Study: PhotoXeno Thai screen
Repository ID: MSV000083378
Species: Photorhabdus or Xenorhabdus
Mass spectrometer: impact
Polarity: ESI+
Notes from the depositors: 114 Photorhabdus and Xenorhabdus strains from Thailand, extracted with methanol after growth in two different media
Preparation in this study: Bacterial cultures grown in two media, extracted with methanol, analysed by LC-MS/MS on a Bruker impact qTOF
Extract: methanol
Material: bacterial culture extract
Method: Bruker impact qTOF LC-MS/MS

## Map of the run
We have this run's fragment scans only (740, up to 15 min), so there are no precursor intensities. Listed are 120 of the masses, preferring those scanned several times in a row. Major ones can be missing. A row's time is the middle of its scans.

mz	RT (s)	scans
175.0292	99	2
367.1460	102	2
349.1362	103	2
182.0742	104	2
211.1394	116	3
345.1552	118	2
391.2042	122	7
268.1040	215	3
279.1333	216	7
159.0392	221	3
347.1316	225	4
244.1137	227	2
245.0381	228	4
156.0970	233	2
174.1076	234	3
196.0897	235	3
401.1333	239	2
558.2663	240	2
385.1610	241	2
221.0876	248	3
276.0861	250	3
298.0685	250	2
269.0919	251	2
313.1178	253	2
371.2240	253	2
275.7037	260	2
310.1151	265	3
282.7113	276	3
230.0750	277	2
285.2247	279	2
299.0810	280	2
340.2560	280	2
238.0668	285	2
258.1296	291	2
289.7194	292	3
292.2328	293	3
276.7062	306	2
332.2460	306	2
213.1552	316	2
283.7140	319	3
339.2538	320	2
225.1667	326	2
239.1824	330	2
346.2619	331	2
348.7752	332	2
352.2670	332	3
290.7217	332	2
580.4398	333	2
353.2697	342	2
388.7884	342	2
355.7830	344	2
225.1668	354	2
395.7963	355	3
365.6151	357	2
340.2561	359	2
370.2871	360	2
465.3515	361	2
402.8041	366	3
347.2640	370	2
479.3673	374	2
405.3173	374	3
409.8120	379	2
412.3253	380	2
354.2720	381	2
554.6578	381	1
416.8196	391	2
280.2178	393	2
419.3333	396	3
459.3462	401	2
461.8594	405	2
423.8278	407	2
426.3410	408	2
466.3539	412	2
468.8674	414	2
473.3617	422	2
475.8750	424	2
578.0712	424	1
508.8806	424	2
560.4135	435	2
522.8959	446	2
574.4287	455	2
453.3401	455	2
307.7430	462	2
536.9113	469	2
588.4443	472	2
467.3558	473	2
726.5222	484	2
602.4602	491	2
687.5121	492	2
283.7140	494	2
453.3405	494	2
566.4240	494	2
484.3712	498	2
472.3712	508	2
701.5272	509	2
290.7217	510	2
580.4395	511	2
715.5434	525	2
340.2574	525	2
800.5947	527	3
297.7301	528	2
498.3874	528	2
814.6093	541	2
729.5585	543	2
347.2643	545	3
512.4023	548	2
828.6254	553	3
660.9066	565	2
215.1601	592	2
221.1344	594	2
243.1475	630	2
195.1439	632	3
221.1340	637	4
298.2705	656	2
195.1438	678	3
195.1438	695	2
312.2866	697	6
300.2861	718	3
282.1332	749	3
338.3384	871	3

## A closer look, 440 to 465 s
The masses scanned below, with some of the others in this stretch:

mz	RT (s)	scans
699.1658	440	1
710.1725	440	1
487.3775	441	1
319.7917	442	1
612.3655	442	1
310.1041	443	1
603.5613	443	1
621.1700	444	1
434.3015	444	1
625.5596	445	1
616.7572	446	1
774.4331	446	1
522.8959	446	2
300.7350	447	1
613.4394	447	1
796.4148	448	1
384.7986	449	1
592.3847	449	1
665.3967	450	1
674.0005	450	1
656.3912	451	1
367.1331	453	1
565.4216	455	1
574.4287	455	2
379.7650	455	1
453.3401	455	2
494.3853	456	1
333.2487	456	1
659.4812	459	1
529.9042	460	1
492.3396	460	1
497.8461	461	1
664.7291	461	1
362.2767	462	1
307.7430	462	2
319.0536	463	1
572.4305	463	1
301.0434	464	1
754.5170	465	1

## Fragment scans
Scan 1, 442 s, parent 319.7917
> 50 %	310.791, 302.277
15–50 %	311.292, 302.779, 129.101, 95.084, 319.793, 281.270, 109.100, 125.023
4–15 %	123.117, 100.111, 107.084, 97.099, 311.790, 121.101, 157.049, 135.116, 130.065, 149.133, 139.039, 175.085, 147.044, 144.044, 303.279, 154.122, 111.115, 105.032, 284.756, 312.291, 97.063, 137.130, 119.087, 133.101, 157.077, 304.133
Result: Fragments with one fitting formula: 111.115 C8H15+, 100.111 C6H14N+, 97.099 C7H13+.

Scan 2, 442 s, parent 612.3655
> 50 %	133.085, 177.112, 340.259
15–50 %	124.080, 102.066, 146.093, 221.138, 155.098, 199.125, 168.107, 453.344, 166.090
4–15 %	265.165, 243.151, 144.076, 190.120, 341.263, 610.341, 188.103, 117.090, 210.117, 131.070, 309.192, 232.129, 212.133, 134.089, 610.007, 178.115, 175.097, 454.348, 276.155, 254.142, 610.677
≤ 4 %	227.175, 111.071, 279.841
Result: Candidate ion formulas, none certain: C32H55NO8P+ 0.10.

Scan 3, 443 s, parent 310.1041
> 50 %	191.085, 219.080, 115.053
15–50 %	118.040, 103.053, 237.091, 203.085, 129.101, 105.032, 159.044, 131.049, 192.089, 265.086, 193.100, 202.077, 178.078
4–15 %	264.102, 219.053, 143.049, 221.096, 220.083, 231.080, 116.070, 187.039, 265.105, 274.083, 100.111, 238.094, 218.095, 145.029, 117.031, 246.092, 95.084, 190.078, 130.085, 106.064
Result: Candidate ion formulas, none certain: C18H16NO4+ 0.81; C10H20N3O6S+ 0.13. The first would be C18H15NO4 as [M+H]+. Assuming C18H16NO4+: peaks explained: 237.091 C16H13O2+, 219.080 C16H11O+, 203.085 C16H11+, 191.085 C15H11+, 115.053 C9H7+, 103.053 C8H7+.

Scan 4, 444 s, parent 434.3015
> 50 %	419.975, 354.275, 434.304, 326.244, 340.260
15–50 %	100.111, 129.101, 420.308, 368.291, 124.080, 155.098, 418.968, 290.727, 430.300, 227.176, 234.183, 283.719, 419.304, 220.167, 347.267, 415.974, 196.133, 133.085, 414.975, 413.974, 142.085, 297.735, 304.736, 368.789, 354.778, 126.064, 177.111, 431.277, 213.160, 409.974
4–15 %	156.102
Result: Fragments with one fitting formula: 100.111 C6H14N+.

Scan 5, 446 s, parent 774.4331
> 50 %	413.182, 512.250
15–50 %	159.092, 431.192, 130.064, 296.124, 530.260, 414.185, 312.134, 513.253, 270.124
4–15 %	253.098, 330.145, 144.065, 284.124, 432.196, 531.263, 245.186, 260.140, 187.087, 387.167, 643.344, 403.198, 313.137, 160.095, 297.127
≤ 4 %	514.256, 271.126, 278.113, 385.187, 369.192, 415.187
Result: Assigned ions: 530.260 C26H36N5O7+, 159.092 C10H11N2+, 144.065 C6H10NO3+, 130.064 C9H8N+. Likely formula C38H59N7O10 ([M+H]+, ion C38H60N7O10+). Estimated probability 0.80.

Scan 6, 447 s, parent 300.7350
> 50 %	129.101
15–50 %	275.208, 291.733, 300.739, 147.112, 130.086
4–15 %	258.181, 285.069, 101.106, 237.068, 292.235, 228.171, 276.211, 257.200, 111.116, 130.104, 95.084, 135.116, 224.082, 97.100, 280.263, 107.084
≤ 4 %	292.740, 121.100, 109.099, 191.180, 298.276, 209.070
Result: No annotation.

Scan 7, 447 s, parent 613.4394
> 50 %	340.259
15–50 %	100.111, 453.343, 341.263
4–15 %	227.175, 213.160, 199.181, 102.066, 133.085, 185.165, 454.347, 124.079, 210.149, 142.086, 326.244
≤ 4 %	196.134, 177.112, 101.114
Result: Likely formula C34H56N6O4 ([M+H]+, ion C34H57N6O4+). Estimated probability 0.99. Likely class: Carboxylic acids and derivatives.
Ranked candidates for C34H56N6O4 [M+H]+: 0.15 CC(C)C(NC(=O)C(C(C)C)N(C)C)C(=O)N(C)C(C(=O)N(C)C(C(=O)NCCc1c[nH]c2ccccc12)C(C)C)C(C)C (in silico); 0.85 something else

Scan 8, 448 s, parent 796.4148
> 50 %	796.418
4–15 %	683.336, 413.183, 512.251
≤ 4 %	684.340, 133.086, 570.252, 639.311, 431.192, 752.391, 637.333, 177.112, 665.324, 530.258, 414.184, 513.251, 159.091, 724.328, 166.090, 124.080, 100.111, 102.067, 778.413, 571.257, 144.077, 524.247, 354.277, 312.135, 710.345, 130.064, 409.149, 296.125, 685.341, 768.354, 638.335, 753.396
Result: Comes out with scan 5, and the two masses fit one molecule, C38H59N7O10, as [M+H]+ there and [M+Na]+ here. The ion is then C38H59N7NaO10+.

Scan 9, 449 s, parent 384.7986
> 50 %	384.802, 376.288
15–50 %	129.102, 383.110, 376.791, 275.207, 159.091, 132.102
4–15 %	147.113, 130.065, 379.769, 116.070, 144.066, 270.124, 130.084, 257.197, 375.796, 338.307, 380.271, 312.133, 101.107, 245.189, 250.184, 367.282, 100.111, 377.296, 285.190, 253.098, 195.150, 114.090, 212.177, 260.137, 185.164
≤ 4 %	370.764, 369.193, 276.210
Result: Fragments with one fitting formula: 116.070 C5H10NO2+, 101.107 C5H13N2+, 100.111 C6H14N+.

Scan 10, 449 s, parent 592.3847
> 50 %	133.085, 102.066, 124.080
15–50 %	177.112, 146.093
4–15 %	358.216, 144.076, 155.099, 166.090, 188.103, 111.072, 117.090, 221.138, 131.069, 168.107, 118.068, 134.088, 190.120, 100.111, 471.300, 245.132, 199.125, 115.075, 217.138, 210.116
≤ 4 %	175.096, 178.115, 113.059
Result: Likely formula C31H53N5O4S ([M+H]+, ion C31H54N5O4S+). Estimated probability 0.87. Likely class: Carboxylic acids and derivatives. This scan alone may not settle the call.

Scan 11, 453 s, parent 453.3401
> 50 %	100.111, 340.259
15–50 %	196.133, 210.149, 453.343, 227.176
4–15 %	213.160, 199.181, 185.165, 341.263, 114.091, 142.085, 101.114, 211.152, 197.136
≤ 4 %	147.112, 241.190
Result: Fragments with one fitting formula: 100.111 C6H14N+. Candidate ion formulas, none certain: C24H45N4O4+ 0.12.

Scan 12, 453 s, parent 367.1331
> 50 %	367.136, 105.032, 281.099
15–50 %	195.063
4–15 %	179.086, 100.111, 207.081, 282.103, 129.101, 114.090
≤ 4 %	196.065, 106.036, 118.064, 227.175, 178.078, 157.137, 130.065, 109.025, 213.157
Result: Ion formula probably C16H24NaO8+. Estimated probability 0.81.

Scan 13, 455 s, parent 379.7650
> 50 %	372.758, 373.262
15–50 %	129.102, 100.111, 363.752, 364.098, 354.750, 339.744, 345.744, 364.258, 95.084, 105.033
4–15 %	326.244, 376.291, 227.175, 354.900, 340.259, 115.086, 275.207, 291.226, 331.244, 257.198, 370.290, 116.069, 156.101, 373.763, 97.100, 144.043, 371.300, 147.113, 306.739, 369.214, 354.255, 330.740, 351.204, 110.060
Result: Fragments with one fitting formula: 116.069 C5H10NO2+, 115.086 C5H11N2O+, 100.111 C6H14N+, 97.100 C7H13+.

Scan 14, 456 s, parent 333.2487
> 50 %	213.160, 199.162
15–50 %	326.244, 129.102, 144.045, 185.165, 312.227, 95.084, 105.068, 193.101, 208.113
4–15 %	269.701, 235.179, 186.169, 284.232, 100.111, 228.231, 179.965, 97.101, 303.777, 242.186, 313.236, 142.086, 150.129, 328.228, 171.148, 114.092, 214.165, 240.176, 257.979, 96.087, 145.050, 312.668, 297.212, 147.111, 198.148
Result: Fragments with one fitting formula: 114.092 C6H12NO+, 100.111 C6H14N+, 97.101 C7H13+.

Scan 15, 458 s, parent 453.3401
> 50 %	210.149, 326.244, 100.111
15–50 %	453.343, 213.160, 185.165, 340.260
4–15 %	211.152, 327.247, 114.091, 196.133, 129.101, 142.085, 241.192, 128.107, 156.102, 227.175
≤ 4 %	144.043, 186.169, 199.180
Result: Assigned product ions: 210.149 C12H20NO2+, 100.111 C6H14N+. Ion formula probably C24H45N4O4+. Estimated probability 0.55.

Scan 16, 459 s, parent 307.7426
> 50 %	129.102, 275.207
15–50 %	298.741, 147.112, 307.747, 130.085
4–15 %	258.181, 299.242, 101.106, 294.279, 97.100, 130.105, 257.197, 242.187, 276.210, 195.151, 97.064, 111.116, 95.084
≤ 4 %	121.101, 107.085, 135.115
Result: Fragments with one fitting formula: 101.106 C5H13N2+, 97.100 C7H13+.

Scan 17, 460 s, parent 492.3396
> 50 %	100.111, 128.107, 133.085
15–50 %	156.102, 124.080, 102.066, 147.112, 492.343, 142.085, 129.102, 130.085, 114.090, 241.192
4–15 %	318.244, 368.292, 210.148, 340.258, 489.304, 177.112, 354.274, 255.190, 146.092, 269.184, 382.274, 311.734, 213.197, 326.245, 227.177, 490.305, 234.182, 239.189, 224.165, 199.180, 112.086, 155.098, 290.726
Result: Fragments with one fitting formula: 100.111 C6H14N+. Candidate ion formulas, none certain: C27H46N3O5+ 0.17.

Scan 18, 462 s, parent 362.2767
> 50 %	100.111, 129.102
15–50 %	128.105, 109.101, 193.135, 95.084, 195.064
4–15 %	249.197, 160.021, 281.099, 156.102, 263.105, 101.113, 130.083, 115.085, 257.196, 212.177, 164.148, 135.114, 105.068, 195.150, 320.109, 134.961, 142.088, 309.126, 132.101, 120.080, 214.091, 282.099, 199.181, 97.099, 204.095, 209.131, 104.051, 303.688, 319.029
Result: Ion formula probably C19H38NO5+. What was isolated is the M+2 isotope of that ion. Estimated probability 0.56.

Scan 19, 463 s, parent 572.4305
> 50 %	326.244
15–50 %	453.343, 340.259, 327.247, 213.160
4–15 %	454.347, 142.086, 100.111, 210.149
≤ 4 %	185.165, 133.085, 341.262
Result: Ion formula probably C29H56N5O6+. What was isolated is the M+2 isotope of that ion. Estimated probability 0.64.

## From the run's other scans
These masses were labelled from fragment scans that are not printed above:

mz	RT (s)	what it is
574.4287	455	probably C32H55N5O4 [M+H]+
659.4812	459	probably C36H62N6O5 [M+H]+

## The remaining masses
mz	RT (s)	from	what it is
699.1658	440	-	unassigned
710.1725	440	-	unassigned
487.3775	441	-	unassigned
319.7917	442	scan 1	unassigned
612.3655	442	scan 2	unassigned
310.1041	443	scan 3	unassigned
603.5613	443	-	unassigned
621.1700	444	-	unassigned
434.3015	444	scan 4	unassigned
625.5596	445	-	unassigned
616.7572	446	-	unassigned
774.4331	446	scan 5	probably C38H59N7O10 [M+H]+
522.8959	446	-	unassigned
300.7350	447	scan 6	unassigned
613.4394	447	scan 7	probably C34H56N6O4 [M+H]+
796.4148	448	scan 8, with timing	probably [M+Na]+ of the molecule that gives 774.4331 (C38H59N7O10)
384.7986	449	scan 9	unassigned
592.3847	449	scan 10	probably C31H53N5O4S [M+H]+
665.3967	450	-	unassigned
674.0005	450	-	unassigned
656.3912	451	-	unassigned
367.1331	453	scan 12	tentatively C16H24NaO8+
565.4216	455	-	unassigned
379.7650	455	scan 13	unassigned
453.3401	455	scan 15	tentatively C24H45N4O4+
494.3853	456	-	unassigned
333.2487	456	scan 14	unassigned
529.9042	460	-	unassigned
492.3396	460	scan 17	unassigned
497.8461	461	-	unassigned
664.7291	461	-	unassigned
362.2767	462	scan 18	perhaps an isotope peak of C19H38NO5+
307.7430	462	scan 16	unassigned
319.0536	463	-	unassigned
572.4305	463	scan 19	perhaps an isotope peak of C29H56N5O6+
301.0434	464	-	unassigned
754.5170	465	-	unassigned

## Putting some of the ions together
- At 446 s, 2 masses probably come from one molecule, C38H59N7O10: 774.4331 [M+H]+ and 796.4148 [M+Na]+.